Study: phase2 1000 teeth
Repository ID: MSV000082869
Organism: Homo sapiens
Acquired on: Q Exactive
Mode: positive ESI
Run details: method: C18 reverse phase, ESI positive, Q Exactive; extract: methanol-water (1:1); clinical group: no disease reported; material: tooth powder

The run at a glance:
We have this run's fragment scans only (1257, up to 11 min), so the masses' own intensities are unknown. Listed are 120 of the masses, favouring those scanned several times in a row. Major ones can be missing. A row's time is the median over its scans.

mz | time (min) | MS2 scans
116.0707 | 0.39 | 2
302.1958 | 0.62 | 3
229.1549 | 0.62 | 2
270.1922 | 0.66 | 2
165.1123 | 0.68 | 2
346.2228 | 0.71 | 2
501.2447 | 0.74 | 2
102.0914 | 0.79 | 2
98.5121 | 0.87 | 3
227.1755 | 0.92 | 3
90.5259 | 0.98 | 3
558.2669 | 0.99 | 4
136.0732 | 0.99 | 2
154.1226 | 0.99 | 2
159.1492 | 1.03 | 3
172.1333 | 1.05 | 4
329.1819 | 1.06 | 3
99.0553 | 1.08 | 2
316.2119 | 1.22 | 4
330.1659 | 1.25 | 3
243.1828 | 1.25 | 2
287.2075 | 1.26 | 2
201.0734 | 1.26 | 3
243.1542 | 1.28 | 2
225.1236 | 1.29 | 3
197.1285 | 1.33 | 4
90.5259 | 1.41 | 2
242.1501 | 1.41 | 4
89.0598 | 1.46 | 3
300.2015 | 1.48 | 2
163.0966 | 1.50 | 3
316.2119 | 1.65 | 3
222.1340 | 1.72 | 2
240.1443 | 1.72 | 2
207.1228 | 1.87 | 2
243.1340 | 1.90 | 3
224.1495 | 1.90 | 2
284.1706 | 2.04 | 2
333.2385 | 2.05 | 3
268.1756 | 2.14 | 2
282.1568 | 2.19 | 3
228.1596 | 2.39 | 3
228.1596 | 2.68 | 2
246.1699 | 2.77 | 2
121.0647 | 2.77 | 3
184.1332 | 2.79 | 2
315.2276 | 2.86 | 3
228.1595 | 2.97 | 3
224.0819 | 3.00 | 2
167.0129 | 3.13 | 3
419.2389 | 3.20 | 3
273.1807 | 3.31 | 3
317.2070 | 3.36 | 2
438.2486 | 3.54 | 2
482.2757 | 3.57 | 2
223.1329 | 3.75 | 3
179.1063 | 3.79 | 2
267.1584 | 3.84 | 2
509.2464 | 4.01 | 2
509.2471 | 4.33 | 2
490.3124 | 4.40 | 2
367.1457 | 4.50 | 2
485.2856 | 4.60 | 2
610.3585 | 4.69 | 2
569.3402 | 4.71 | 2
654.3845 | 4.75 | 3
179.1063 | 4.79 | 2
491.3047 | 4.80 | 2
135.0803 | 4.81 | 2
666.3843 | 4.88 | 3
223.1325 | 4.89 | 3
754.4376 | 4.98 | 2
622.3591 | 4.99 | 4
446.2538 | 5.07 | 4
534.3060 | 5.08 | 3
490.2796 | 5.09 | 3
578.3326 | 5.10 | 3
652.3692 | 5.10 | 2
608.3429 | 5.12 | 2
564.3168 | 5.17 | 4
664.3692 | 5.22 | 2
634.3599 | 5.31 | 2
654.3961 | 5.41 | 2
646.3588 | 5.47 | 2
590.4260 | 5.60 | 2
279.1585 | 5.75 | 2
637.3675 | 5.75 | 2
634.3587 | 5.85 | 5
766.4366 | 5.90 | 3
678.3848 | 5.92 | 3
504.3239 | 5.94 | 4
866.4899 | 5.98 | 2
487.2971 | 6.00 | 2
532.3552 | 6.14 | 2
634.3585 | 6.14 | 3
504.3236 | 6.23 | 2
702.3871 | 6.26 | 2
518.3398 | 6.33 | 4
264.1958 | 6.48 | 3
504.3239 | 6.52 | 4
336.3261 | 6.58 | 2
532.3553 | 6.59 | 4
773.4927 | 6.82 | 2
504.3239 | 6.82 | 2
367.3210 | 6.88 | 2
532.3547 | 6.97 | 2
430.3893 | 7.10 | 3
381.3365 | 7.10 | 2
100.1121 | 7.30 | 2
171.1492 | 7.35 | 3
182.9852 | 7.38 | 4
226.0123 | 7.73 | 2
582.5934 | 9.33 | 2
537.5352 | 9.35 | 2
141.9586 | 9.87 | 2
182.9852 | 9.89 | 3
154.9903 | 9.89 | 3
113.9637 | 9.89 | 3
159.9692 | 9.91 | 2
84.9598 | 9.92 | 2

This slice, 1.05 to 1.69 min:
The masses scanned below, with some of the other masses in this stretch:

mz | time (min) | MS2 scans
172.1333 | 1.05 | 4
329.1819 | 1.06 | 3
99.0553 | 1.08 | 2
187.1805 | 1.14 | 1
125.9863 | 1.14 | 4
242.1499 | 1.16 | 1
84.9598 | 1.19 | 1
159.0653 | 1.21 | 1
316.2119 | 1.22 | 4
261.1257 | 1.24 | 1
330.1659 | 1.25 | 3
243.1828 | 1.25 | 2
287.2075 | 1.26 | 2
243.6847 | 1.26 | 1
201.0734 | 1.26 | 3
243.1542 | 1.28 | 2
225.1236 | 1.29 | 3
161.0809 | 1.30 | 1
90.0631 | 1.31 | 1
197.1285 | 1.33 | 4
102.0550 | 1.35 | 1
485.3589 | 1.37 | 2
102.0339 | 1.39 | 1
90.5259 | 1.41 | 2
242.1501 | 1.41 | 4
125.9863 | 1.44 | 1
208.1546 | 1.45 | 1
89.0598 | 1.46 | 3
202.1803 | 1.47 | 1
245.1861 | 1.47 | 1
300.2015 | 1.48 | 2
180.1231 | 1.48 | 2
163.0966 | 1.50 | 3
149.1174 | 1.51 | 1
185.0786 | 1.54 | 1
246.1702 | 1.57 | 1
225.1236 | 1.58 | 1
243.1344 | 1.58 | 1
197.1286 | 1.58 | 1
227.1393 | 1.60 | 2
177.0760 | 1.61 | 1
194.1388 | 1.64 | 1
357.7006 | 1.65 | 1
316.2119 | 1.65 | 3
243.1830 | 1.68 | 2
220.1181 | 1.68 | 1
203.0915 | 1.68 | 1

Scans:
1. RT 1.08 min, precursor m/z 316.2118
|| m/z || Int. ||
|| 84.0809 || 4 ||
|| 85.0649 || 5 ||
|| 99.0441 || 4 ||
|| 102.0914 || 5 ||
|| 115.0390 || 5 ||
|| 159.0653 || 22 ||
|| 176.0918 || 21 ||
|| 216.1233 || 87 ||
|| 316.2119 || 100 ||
[M+H]+ of C16H29NO5; best candidate, uncertain: COC(=O)CCC(=O)OCCN1C(C)(C)CC(O)CC1(C)C. Confidence 0.66.
Peak formulas, by exact mass: 84.0809: C5H10N+; 85.0649: C5H9O+; 99.0441: C5H7O2+; 102.0914: C5H12NO+; 115.0390: C5H7O3+; 159.0653: C7H11O4+ (loss of C9H19NO); 176.0918: C7H14NO4+ (loss of C9H16O); 216.1233: C10H18NO4+ (loss of C6H12O); 316.2119: precursor
Chance of each structure for C16H29NO5 [M+H]+: COC(=O)CCC(=O)OCCN1C(C)(C)CC(O)CC1(C)C (0.66); C=C(CC(=O)OC)OOCCN1C(C)(C)CC(O)CC1(C)C (0.06); COC(=O)CCC(=O)OCCN1C(C)(C)CCC(O)C1(C)C (0.03); other (0.25)

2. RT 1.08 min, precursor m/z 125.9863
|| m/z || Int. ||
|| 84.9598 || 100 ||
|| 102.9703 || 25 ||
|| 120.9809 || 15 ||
Likely calcium adduct ion: CaC3H4NO2+. Confidence 0.65.

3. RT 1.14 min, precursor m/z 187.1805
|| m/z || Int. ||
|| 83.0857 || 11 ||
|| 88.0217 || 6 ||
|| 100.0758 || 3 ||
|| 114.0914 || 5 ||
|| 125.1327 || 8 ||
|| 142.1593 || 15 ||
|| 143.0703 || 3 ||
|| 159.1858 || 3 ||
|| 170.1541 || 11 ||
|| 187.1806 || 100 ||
Composition C10H23N2O+; not identified further. Confidence 1.00.
Peak formulas, by exact mass: 83.0857: C6H11+ (loss of C4H12N2O); 100.0758: C5H10NO+ (loss of C5H13N); 114.0914: C6H12NO+ (loss of C4H11N); 125.1327: C9H17+ (loss of CH6N2O); 142.1593: C9H20N+ (loss of CH3NO); 159.1858: C9H23N2+ (loss of CO); 170.1541: C10H20NO+ (loss of NH3); 187.1806: precursor

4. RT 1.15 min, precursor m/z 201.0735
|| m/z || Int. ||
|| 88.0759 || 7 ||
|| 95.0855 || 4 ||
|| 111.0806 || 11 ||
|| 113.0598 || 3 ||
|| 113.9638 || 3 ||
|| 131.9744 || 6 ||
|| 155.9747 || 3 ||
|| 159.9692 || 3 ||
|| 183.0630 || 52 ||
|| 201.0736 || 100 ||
Ion C7H14NaO5+, likely [M+Na]+ of C7H14O5; structure open. Confidence 0.84.
Peak formulas, by exact mass: 113.0598: C6H9O2+; 183.0630: C7H12NaO4+ (loss of H2O); 201.0736: precursor

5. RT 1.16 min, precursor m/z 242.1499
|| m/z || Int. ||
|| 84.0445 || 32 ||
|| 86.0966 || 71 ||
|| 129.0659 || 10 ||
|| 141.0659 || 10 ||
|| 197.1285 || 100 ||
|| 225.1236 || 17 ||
Tentatively CC(C)CC1NC(=O)C(CCC(N)=O)NC1=O or a related isomer (C11H19N3O3, [M+H]+). Confidence 0.63. Class: Carboxylic acids and derivatives.
Peak formulas, by exact mass: 84.0445: C4H6NO+ (loss of C7H14N2O2); 86.0966: C5H12N+ (loss of C6H8N2O3); 129.0659: C5H9N2O2+ (loss of C6H11NO); 141.0659: C6H9N2O2+ (loss of C5H11NO); 197.1285: C10H17N2O2+ (loss of CH3NO); 225.1236: C11H17N2O3+ (loss of NH3)

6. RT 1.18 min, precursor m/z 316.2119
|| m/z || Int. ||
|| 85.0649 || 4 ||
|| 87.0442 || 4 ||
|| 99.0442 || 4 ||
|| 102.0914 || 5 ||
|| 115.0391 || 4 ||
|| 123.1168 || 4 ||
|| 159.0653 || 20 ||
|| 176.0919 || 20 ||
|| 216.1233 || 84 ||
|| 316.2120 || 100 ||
[M+H]+ of C16H29NO5; best candidate, uncertain: COC(=O)CCC(=O)OCCN1C(C)(C)CC(O)CC1(C)C. Confidence 0.66.
Peak formulas, by exact mass: 85.0649: C5H9O+; 87.0442: C4H7O2+; 99.0442: C5H7O2+; 102.0914: C5H12NO+; 115.0391: C5H7O3+; 123.1168: C9H15+ (loss of C7H15NO5); 159.0653: C7H11O4+ (loss of C9H19NO); 176.0919: C7H14NO4+ (loss of C9H16O); 216.1233: C10H18NO4+ (loss of C6H12O); 316.2120: precursor
Chance of each structure for C16H29NO5 [M+H]+: COC(=O)CCC(=O)OCCN1C(C)(C)CC(O)CC1(C)C (0.66); C=C(CC(=O)OC)OOCCN1C(C)(C)CC(O)CC1(C)C (0.06); COC(=O)CCC(=O)OCCN1C(C)(C)CCC(O)C1(C)C (0.03); other (0.25)

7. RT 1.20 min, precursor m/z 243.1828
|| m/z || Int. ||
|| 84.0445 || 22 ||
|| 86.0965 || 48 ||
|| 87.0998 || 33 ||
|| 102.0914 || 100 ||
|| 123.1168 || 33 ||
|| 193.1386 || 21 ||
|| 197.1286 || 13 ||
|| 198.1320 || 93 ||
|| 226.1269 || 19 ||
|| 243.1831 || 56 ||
By mass alone: 123.1168 C9H15+, 102.0914 C5H12NO+, 86.0965 C5H12N+, 84.0445 C4H6NO+. Possible markers: 86.0965 (leucine or isoleucine immonium), 84.0445 (glutamate or glutamine fragment).

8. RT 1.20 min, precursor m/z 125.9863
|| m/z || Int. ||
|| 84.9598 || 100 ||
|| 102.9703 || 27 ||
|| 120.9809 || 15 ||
Likely calcium adduct ion: CaC3H4NO2+. Confidence 0.65.

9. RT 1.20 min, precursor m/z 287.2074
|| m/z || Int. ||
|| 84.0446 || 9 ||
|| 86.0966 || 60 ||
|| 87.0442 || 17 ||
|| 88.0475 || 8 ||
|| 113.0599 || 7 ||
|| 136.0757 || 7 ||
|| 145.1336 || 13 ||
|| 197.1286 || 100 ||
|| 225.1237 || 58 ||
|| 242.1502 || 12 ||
Losses from the precursor: C2H7N to 242.1502. Tentative formulas, best first: C13H27N4O3+, score 0.77. If right, neutral C13H26N4O3, [M+H]+. Assuming C13H27N4O3+: assigned product ions: 242.1502 C11H20N3O3+, 197.1286 C10H17N2O2+, 145.1336 C7H17N2O+, 136.0757 C8H10NO+, 113.0599 C6H9O2+, 87.0442 C4H7O2+, 86.0966 C5H12N+, 84.0446 C4H6NO+.

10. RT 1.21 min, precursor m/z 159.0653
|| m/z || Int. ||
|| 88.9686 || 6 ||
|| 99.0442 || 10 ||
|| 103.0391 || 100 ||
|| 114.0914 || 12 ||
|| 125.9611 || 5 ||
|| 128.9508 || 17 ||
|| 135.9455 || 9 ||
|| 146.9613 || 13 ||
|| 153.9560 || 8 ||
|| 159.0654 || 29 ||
Ion C7H11O4+, likely [M+H]+ of C7H10O4; structure open. Confidence 0.90.
Peak formulas, by exact mass: 99.0442: C5H7O2+ (loss of C2H4O2); 103.0391: C4H7O3+ (loss of C3H4O); 159.0654: precursor

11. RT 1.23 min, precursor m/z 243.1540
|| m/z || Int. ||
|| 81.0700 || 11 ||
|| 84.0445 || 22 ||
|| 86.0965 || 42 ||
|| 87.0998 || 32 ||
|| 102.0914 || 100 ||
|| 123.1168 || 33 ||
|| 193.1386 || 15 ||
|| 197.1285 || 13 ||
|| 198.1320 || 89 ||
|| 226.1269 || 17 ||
Losses from the precursor: NH3 to 226.1269, CH3NO to 198.1320. By mass alone: 123.1168 C9H15+, 102.0914 C5H12NO+, 86.0965 C5H12N+, 84.0445 C4H6NO+, 81.0700 C6H9+. Possible markers: 86.0965 (leucine or isoleucine immonium), 84.0445 (glutamate or glutamine fragment).

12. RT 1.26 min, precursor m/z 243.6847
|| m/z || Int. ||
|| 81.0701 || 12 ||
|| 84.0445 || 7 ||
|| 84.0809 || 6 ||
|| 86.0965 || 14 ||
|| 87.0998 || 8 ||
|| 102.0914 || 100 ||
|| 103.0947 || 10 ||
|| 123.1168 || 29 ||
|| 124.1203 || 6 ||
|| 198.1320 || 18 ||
Unassigned.

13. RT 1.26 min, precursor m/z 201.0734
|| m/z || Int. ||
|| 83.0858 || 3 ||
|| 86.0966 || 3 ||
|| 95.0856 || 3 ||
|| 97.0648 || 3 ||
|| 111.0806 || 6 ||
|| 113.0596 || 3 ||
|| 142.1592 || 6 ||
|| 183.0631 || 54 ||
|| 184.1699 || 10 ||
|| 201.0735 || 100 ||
Ion C7H14NaO5+, likely [M+Na]+ of C7H14O5; structure open. Confidence 0.85.
Peak formulas, by exact mass: 83.0858: C6H11+ (loss of CH3NaO5); 97.0648: C6H9O+; 113.0596: C6H9O2+; 183.0631: C7H12NaO4+ (loss of H2O); 201.0735: precursor

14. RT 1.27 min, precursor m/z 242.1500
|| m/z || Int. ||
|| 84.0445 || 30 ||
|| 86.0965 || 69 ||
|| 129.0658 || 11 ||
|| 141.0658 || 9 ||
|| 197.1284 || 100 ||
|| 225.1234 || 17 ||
Tentatively CC(C)CC1NC(=O)C(CCC(N)=O)NC1=O or a related isomer (C11H19N3O3, [M+H]+). Confidence 0.63. Class: Carboxylic acids and derivatives.
Peak formulas, by exact mass: 84.0445: C4H6NO+ (loss of C7H14N2O2); 86.0965: C5H12N+ (loss of C6H8N2O3); 129.0658: C5H9N2O2+ (loss of C6H11NO); 141.0658: C6H9N2O2+ (loss of C5H11NO); 197.1284: C10H17N2O2+ (loss of CH3NO); 225.1234: C11H17N2O3+ (loss of NH3)

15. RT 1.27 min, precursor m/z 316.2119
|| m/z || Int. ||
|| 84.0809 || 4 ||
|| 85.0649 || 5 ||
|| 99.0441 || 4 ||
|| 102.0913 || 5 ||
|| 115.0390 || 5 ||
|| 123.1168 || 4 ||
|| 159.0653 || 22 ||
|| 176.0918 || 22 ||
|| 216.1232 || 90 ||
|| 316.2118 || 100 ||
[M+H]+ of C16H29NO5; best candidate, uncertain: COC(=O)CCC(=O)OCCN1C(C)(C)CC(O)CC1(C)C. Confidence 0.66.
Peak formulas, by exact mass: 84.0809: C5H10N+; 85.0649: C5H9O+; 99.0441: C5H7O2+; 102.0913: C5H12NO+; 115.0390: C5H7O3+; 123.1168: C9H15+ (loss of C7H15NO5); 159.0653: C7H11O4+ (loss of C9H19NO); 176.0918: C7H14NO4+ (loss of C9H16O); 216.1232: C10H18NO4+ (loss of C6H12O); 316.2118: precursor
Chance of each structure for C16H29NO5 [M+H]+: COC(=O)CCC(=O)OCCN1C(C)(C)CC(O)CC1(C)C (0.66); C=C(CC(=O)OC)OOCCN1C(C)(C)CC(O)CC1(C)C (0.06); COC(=O)CCC(=O)OCCN1C(C)(C)CCC(O)C1(C)C (0.03); other (0.25)

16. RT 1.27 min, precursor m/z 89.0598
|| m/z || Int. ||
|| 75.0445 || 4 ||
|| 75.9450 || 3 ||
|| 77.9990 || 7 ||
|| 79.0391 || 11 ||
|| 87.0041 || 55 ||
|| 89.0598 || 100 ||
Best ion formula, uncertain: C4H9O2+. This scan alone may not settle the call.

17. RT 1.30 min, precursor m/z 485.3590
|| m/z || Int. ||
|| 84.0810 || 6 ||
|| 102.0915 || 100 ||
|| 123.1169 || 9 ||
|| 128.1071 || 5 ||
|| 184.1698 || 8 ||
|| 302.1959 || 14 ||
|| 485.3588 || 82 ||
Likely CC1(C)CC(OC(=O)CCC(=O)OC2CC(C)(C)N(CCO)C(C)(C)C2)CC(C)(C)N1CCO (C26H48N2O6, [M+H]+). Confidence 0.72. Class: Piperidines.
Peak formulas, by exact mass: 84.0810: C5H10N+ tetrahydropyridinium (piperidine type); 102.0915: C5H12NO+; 123.1169: C9H15+; 128.1071: C7H14NO+; 184.1698: C11H22NO+ (piece *C1CC(C)(C)N(CCO)C(C)(C)C1); 302.1959: C15H28NO5+ (piece *OC(=O)CCC(=O)OC1CC(C)(C)N(CCO)C(C)(C)C1); 485.3588: precursor
Chance of each structure for C26H48N2O6 [M+H]+: CC1(C)CC(OC(=O)CCC(=O)OC2CC(C)(C)N(CCO)C(C)(C)C2)CC(C)(C)N1CCO (0.72); CCON1C(C)(C)CC(OC(=O)CCC(=O)OC2CC(C)(C)N(OCC)C(C)(C)C2)CC1(C)C (0.04); other (0.24)

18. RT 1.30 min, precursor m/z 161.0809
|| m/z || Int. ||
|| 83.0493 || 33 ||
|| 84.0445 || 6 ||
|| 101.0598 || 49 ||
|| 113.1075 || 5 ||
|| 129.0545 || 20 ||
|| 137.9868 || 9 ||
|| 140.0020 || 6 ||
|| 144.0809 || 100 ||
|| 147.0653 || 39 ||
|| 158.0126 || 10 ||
Ion C7H13O4+, likely [M+H]+ of C7H12O4; structure open. Confidence 0.81.
Peak formulas, by exact mass: 83.0493: C5H7O+ (loss of C2H6O3); 101.0598: C5H9O2+ (loss of C2H4O2); 129.0545: C6H9O3+ (loss of CH4O); 147.0653: C6H11O4+ (loss of CH2)
Chance of each structure for C7H12O4 [M+H]+: 3-methoxy-2,6-dioxabicyclo[3.2.1]octan-8-ol, COC1CC2OCC(O1)C2O (0.19); 5-methoxy-2,3,3a,5,6,6a-hexahydrofuro[3,2-b]furan-3-ol, COC1CC2OCC(O)C2O1 (0.06); (4-hydroxy-5-methyloxolan-2-yl) acetate, CC(=O)OC1CC(O)C(C)O1 (0.05); 6-methoxy-2,3,3a,5,6,6a-hexahydrofuro[3,2-b]furan-3-ol, COC1COC2C(O)COC12 (0.03); other (0.67)

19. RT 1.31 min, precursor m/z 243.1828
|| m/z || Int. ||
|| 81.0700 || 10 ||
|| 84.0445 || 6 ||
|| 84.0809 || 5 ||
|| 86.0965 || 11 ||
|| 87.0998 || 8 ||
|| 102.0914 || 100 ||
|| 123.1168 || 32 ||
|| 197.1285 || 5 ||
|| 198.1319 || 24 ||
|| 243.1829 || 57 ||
By mass alone: 123.1168 C9H15+, 102.0914 C5H12NO+, 86.0965 C5H12N+, 84.0809 C5H10N+, 84.0445 C4H6NO+, 81.0700 C6H9+.

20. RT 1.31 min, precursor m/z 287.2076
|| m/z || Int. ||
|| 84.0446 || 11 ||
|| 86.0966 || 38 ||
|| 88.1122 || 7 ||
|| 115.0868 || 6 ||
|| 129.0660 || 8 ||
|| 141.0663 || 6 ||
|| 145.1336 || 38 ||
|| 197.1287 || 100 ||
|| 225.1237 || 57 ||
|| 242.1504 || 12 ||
Losses from the precursor: C2H7N to 242.1504. By mass alone: 145.1336 C7H17N2O+, 141.0663 C6H9N2O2+, 129.0660 C5H9N2O2+, 115.0868 C5H11N2O+, 88.1122 C5H14N+, 86.0966 C5H12N+, 84.0446 C4H6NO+. Possible markers: 86.0966 (leucine or isoleucine immonium). Tentative formulas, best first: C13H27N4O3+, score 0.40.

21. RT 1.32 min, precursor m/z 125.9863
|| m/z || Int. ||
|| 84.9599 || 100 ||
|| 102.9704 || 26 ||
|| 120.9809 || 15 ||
Likely calcium adduct ion: CaC3H4NO2+. Confidence 0.65.

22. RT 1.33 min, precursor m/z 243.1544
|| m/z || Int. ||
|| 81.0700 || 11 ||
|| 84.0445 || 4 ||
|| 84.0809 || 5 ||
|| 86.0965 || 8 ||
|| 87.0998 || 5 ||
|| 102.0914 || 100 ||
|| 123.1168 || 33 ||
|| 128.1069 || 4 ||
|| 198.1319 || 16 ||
By mass alone: 123.1168 C9H15+, 102.0914 C5H12NO+, 86.0965 C5H12N+, 84.0809 C5H10N+, 81.0700 C6H9+.

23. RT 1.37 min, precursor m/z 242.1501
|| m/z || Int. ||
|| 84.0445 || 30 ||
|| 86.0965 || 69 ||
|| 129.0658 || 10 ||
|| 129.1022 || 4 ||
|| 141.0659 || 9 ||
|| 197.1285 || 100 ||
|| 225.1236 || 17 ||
Tentatively CC(C)CC1NC(=O)C(CCC(N)=O)NC1=O or a related isomer (C11H19N3O3, [M+H]+). Confidence 0.63. Class: Carboxylic acids and derivatives.
Peak formulas, by exact mass: 84.0445: C4H6NO+ (loss of C7H14N2O2); 86.0965: C5H12N+ (loss of C6H8N2O3); 129.0658: C5H9N2O2+ (loss of C6H11NO); 129.1022: C6H13N2O+ (loss of C5H7NO2); 141.0659: C6H9N2O2+ (loss of C5H11NO); 197.1285: C10H17N2O2+ (loss of CH3NO); 225.1236: C11H17N2O3+ (loss of NH3)

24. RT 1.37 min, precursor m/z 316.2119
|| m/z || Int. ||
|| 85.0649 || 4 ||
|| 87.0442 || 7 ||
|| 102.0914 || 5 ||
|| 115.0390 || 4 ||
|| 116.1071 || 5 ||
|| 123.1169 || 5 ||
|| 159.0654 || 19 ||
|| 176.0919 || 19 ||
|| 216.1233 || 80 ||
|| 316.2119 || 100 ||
[M+H]+ of C16H29NO5; best candidate, uncertain: COC(=O)CCC(=O)OCCN1C(C)(C)CC(O)CC1(C)C. Confidence 0.65.
Peak formulas, by exact mass: 85.0649: C5H9O+; 87.0442: C4H7O2+; 102.0914: C5H12NO+; 115.0390: C5H7O3+; 116.1071: C6H14NO+; 123.1169: C9H15+ (loss of C7H15NO5); 159.0654: C7H11O4+ (loss of C9H19NO); 176.0919: C7H14NO4+ (loss of C9H16O); 216.1233: C10H18NO4+ (loss of C6H12O); 316.2119: precursor
Chance of each structure for C16H29NO5 [M+H]+: COC(=O)CCC(=O)OCCN1C(C)(C)CC(O)CC1(C)C (0.65); C=C(CC(=O)OC)OOCCN1C(C)(C)CC(O)CC1(C)C (0.06); COC(=O)CCC(=O)OCCN1C(C)(C)CCC(O)C1(C)C (0.03); other (0.26)

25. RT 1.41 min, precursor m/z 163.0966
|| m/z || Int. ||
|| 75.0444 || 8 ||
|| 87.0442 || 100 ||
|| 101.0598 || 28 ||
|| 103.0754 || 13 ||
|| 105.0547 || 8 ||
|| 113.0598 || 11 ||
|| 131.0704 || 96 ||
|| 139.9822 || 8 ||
Ion C7H15O4+, likely [M+H]+ of C7H14O4; structure open. Confidence 0.96.
Peak formulas, by exact mass: 75.0444: C3H7O2+ (loss of C4H8O2); 87.0442: C4H7O2+ (loss of C3H8O2); 101.0598: C5H9O2+ (loss of C2H6O2); 103.0754: C5H11O2+ (loss of C2H4O2); 105.0547: C4H9O3+ (loss of C3H6O); 113.0598: C6H9O2+; 131.0704: C6H11O3+ (loss of CH4O)

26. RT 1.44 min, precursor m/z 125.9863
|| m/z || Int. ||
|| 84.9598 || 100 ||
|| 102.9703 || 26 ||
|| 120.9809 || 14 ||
Likely calcium adduct ion: CaC3H4NO2+. Confidence 0.65.

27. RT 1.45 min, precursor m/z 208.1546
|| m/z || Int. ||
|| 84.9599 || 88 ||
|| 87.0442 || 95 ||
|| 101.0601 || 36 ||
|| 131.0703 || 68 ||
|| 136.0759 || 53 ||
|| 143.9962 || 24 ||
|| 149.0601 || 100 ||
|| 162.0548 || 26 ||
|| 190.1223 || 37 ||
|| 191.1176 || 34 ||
Best ion formula, uncertain: C9H22NO4+. Another ion of the same compound would help confirm this.

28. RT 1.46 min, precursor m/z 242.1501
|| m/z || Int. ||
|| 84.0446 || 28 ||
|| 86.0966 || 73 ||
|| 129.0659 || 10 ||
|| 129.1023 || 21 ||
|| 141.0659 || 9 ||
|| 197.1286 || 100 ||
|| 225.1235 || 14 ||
Composition C11H20N3O3+; not identified further. Confidence 1.00. Class: Carboxylic acids and derivatives.
Peak formulas, by exact mass: 84.0446: C4H6NO+ (loss of C7H14N2O2); 86.0966: C5H12N+ (loss of C6H8N2O3); 129.0659: C5H9N2O2+ (loss of C6H11NO); 129.1023: C6H13N2O+ (loss of C5H7NO2); 141.0659: C6H9N2O2+ (loss of C5H11NO); 197.1286: C10H17N2O2+ (loss of CH3NO); 225.1235: C11H17N2O3+ (loss of NH3)

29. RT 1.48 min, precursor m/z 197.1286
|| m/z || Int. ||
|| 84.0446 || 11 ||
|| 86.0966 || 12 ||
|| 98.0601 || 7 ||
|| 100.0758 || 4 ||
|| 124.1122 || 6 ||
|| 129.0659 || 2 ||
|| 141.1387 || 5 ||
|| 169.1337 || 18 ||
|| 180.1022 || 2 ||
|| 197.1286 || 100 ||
Composition C10H17N2O2+; not identified further. Possibly formed in the source. Confidence 1.00.
Peak formulas, by exact mass: 84.0446: C4H6NO+ (loss of C6H11NO); 86.0966: C5H12N+ (loss of C5H5NO2); 98.0601: C5H8NO+ (loss of C5H9NO); 100.0758: C5H10NO+ (loss of C5H7NO); 124.1122: C8H14N+ (loss of C2H3NO2); 129.0659: C5H9N2O2+ (loss of C5H8); 141.1387: C8H17N2+ (loss of C2O2); 169.1337: C9H17N2O+ (loss of CO); 180.1022: C10H14NO2+ (loss of NH3); 197.1286: precursor

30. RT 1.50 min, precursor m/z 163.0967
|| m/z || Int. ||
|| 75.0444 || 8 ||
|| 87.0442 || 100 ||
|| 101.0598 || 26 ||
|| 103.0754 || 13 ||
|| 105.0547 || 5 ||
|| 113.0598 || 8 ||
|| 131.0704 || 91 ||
Ion C7H15O4+, likely [M+H]+ of C7H14O4; structure open. Confidence 0.96.
Peak formulas, by exact mass: 75.0444: C3H7O2+ (loss of C4H8O2); 87.0442: C4H7O2+ (loss of C3H8O2); 101.0598: C5H9O2+ (loss of C2H6O2); 103.0754: C5H11O2+ (loss of C2H4O2); 105.0547: C4H9O3+ (loss of C3H6O); 113.0598: C6H9O2+; 131.0704: C6H11O3+ (loss of CH4O)

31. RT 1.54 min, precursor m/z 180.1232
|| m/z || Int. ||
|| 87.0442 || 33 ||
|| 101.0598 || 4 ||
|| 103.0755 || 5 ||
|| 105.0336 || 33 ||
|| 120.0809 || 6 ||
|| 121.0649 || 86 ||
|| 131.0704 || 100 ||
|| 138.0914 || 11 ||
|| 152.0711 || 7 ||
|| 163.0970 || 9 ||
Comes out with scan 25, and together they fit one molecule, C7H14O4, as [M+H]+ there and [M+NH4]+ here. The ion is then C7H18NO4+.
Peak formulas, by exact mass: 87.0442: C4H7O2+; 101.0598: C5H9O2+; 103.0755: C5H11O2+ (loss of C2H7NO2); 131.0704: C6H11O3+; 163.0970: C7H15O4+ (loss of NH3)

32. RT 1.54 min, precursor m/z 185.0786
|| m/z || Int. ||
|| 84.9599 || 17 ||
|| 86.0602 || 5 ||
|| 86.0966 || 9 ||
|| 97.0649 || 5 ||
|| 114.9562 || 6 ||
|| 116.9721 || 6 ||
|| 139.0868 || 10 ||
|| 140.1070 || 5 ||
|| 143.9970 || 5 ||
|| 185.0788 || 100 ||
Elutes with scan 25, and the two masses fit one molecule, C7H14O4, as [M+H]+ there and [M+Na]+ here. From this scan alone: By mass alone: 139.0868 C7H11N2O+.

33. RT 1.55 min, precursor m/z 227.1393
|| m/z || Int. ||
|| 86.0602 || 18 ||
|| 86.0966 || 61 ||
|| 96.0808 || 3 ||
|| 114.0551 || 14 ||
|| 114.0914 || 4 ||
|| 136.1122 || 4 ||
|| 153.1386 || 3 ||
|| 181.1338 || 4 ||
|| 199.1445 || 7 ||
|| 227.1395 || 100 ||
Ion C11H19N2O3+, likely [M+H]+ of C11H18N2O3; structure open. Confidence 0.96. Class: Carboxylic acids and derivatives.
Peak formulas, by exact mass: 86.0602: C4H8NO+ (loss of C7H11NO2); 86.0966: C5H12N+ (loss of C6H7NO3); 96.0808: C6H10N+ (loss of C5H9NO3); 114.0551: C5H8NO2+ (loss of C6H11NO); 114.0914: C6H12NO+ (loss of C5H7NO2); 136.1122: C9H14N+ (loss of C2H5NO3); 153.1386: C9H17N2+ (loss of C2H2O3); 181.1338: C10H17N2O+ (loss of CH2O2); 199.1445: C10H19N2O2+ (loss of CO); 227.1395: precursor
Chance of each structure for C11H18N2O3 [M+H]+: CC(C)CC1NC(=O)C2C(O)CCN2C1=O (0.27); cyclo(L-Leu-L-4-Hyp), CC(C)CC1NC(=O)C2CC(O)CN2C1=O (0.12); cyclo(2-Hydroxy-Pro-Leu), CC(C)CC1NC(=O)C2(O)CCCN2C1=O (0.09); CCC(C)C1NC(=O)C2C(O)CCN2C1=O (0.06); CC(C)CC1N=C(O)C2CCC(O)N2C1=O (0.06); other (0.40)

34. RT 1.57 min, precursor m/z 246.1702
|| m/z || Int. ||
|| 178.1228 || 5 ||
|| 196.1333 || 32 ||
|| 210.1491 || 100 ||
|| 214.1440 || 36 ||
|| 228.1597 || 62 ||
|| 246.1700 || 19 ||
Composition C12H24NO4+; not identified further. Confidence 1.00.
Peak formulas, by exact mass: 178.1228: C11H16NO+; 196.1333: C11H18NO2+; 210.1491: C12H20NO2+ (loss of 2 H2O); 214.1440: C11H20NO3+ (loss of CH4O); 228.1597: C12H22NO3+ (loss of H2O); 246.1700: precursor

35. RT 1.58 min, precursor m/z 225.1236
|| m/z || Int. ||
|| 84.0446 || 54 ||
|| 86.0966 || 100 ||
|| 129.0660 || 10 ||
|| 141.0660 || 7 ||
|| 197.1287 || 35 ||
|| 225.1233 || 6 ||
Composition C11H17N2O3+; not identified further. Confidence 1.00. Class: Carboxylic acids and derivatives.
Peak formulas, by exact mass: 84.0446: C4H6NO+ (loss of C7H11NO2); 86.0966: C5H12N+ (loss of C6H5NO3); 129.0660: C5H9N2O2+ (loss of C6H8O); 141.0660: C6H9N2O2+ (loss of C5H8O); 197.1287: C10H17N2O2+ (loss of CO); 225.1233: precursor

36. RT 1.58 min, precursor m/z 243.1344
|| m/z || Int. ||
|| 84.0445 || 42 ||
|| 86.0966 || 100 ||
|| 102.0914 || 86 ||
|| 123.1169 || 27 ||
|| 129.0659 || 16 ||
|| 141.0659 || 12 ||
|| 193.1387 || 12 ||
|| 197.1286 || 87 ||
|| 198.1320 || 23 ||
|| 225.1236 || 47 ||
Ion C11H19N2O4+, likely [M+H]+ of C11H18N2O4; structure open. Confidence 0.90. Class: Carboxylic acids and derivatives.
Peak formulas, by exact mass: 84.0445: C4H6NO+ (loss of C7H13NO3); 86.0966: C5H12N+ (loss of C6H7NO4); 102.0914: C5H12NO+ (loss of C6H7NO3); 123.1169: C9H15+ (loss of C2H4N2O4); 129.0659: C5H9N2O2+ (loss of C6H10O2); 141.0659: C6H9N2O2+ (loss of C5H10O2); 197.1286: C10H17N2O2+ (loss of CH2O2); 225.1236: C11H17N2O3+ (loss of H2O)
Chance of each structure for C11H18N2O4 [M+H]+: CC(C)CC1NC(=O)C(CCC(=O)O)NC1=O (0.15); Pyroglutamylleucine, CC(C)CC(NC(=O)C1CCC(=O)N1)C(=O)O (0.06); 3-(5-butan-2-yl-3,6-dioxopiperazin-2-yl)propanoic acid, CCC(C)C1NC(=O)C(CCC(=O)O)NC1=O (0.04); PyroglutamylIsoleucine, CCC(C)C(NC(=O)C1CCC(=O)N1)C(=O)O (0.03); other (0.72)

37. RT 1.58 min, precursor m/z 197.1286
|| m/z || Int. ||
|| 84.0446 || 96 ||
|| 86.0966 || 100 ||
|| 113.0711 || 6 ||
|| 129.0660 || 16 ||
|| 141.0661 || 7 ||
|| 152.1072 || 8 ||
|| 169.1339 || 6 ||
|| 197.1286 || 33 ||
Composition C10H17N2O2+; not identified further. Confidence 0.93. Class: Carboxylic acids and derivatives.
Peak formulas, by exact mass: 84.0446: C4H6NO+ (loss of C6H11NO); 86.0966: C5H12N+ (loss of C5H5NO2); 113.0711: C5H9N2O+ (loss of C5H8O); 129.0660: C5H9N2O2+ (loss of C5H8); 141.0661: C6H9N2O2+ (loss of C4H8); 152.1072: C9H14NO+ (loss of CH3NO); 169.1339: C9H17N2O+ (loss of CO); 197.1286: precursor

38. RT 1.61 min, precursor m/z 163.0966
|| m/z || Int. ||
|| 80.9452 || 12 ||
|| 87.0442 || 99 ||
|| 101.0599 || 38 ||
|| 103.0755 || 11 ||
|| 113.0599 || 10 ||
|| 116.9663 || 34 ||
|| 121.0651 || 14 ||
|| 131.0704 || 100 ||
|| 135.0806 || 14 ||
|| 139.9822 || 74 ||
Ion C7H15O4+, likely [M+H]+ of C7H14O4; structure open. Confidence 0.94.
Peak formulas, by exact mass: 87.0442: C4H7O2+ (loss of C3H8O2); 101.0599: C5H9O2+ (loss of C2H6O2); 103.0755: C5H11O2+ (loss of C2H4O2); 113.0599: C6H9O2+; 131.0704: C6H11O3+ (loss of CH4O)

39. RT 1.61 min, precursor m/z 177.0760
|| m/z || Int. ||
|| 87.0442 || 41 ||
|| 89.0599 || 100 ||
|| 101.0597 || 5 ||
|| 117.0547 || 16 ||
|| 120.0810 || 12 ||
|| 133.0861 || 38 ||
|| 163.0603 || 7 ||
Ion C7H13O5+; neutral C7H12O5, RDBE 2; structure open.
Peak formulas, by exact mass: 87.0442: C4H7O2+ (loss of C3H6O3); 89.0599: C4H9O2+ (loss of C3H4O3); 101.0597: C5H9O2+ (loss of C2H4O3); 117.0547: C5H9O3+ (loss of C2H4O2); 133.0861: C6H13O3+ (loss of CO2); 163.0603: C6H11O5+ (loss of CH2)

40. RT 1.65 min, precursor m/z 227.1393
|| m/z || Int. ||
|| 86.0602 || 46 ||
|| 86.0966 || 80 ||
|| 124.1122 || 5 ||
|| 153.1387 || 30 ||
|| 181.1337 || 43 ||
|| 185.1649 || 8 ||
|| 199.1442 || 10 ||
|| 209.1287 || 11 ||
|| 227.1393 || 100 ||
Ion C11H19N2O3+, likely [M+H]+ of C11H18N2O3; structure open. Confidence 0.98. Class: Carboxylic acids and derivatives.
Peak formulas, by exact mass: 86.0602: C4H8NO+ (loss of C7H11NO2); 86.0966: C5H12N+ (loss of C6H7NO3); 124.1122: C8H14N+ (loss of C3H5NO3); 153.1387: C9H17N2+ (loss of C2H2O3); 181.1337: C10H17N2O+ (loss of CH2O2); 199.1442: C10H19N2O2+ (loss of CO); 209.1287: C11H17N2O2+ (loss of H2O); 227.1393: precursor
Chance of each structure for C11H18N2O3 [M+H]+: CC(C)CC1NC(=O)C2C(O)CCN2C1=O (0.27); cyclo(L-Leu-L-4-Hyp), CC(C)CC1NC(=O)C2CC(O)CN2C1=O (0.12); cyclo(2-Hydroxy-Pro-Leu), CC(C)CC1NC(=O)C2(O)CCCN2C1=O (0.09); CCC(C)C1NC(=O)C2C(O)CCN2C1=O (0.06); CC(C)CC1N=C(O)C2CCC(O)N2C1=O (0.06); other (0.40)

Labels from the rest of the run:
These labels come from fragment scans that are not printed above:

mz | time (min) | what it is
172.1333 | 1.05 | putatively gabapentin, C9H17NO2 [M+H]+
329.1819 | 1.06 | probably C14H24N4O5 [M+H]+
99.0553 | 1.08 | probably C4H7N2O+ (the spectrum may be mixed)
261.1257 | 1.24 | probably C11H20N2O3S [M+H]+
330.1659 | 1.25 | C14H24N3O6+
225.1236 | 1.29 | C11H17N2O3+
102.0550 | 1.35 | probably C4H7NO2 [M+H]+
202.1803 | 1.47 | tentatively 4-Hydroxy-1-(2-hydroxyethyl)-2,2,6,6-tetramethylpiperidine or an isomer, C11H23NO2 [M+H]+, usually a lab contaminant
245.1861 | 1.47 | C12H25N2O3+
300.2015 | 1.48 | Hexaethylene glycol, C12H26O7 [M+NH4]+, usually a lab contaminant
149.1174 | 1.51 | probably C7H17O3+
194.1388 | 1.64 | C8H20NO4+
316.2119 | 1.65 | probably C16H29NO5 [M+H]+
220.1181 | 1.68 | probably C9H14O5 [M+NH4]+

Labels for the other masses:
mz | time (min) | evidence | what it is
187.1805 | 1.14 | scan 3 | C10H23N2O+
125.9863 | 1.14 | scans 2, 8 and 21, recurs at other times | probably a calcium adduct ion (perhaps background, or a peak's tail)
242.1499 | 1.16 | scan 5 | tentatively CC(C)CC1NC(=O)C(CCC(N)=O)NC1=O or an isomer, C11H19N3O3 [M+H]+
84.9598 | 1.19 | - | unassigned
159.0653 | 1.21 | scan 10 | probably C7H10O4 [M+H]+
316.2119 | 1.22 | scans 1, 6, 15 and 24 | tentatively COC(=O)CCC(=O)OCCN1C(C)(C)CC(O)CC1(C)C, C16H29NO5 [M+H]+, usually a lab contaminant
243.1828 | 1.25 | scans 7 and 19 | unassigned
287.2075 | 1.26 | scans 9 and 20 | unassigned
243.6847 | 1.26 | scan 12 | unassigned
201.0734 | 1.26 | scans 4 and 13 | probably C7H14O5 [M+Na]+
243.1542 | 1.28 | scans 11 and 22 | unassigned
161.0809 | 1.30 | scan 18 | probably C7H12O4 [M+H]+
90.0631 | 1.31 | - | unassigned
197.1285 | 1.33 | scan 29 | C10H17N2O2+
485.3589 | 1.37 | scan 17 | likely CC1(C)CC(OC(=O)CCC(=O)OC2CC(C)(C)N(CCO)C(C)(C)C2)CC(C)(C)N1CCO, C26H48N2O6 [M+H]+, usually a lab contaminant
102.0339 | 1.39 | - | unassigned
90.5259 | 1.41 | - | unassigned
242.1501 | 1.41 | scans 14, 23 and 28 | tentatively CC(C)CC1NC(=O)C(CCC(N)=O)NC1=O or an isomer, C11H19N3O3 [M+H]+
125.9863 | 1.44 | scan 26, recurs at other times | probably a calcium adduct ion (perhaps background, or a peak's tail)
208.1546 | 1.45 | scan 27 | tentatively C9H22NO4+
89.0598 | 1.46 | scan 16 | tentatively C4H9O2+
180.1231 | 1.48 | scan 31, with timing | probably [M+NH4]+ of the molecule that gives 163.0966 (C7H14O4)
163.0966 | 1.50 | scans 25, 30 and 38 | probably C7H14O4 [M+H]+
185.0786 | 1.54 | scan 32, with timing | probably [M+Na]+ of the molecule that gives 163.0966 (C7H14O4)
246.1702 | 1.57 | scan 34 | C12H24NO4+
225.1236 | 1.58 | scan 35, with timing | probably [M+H-H2O]+ of the molecule that gives 243.1344 (C11H18N2O4)
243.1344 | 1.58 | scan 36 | probably C11H18N2O4 [M+H]+
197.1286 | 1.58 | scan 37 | C10H17N2O2+
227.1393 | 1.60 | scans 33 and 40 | probably C11H18N2O3 [M+H]+
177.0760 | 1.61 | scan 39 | C7H13O5+
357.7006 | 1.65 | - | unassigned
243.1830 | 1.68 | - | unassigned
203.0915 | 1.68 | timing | probably [M+H]+ of the molecule that gives 220.1181 (C9H14O5)

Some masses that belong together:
- At 1.50 min, 3 masses probably come from one molecule, C7H14O4: 163.0966 [M+H]+, 185.0786 [M+Na]+ and 180.1231 [M+NH4]+.
- At 1.58 min, 2 masses probably come from one molecule, C11H18N2O4: 243.1344 [M+H]+ and 225.1236 [M+H-H2O]+.
- At 1.68 min, 2 masses probably come from one molecule, C9H14O5: 220.1181 [M+NH4]+ and 203.0915 [M+H]+.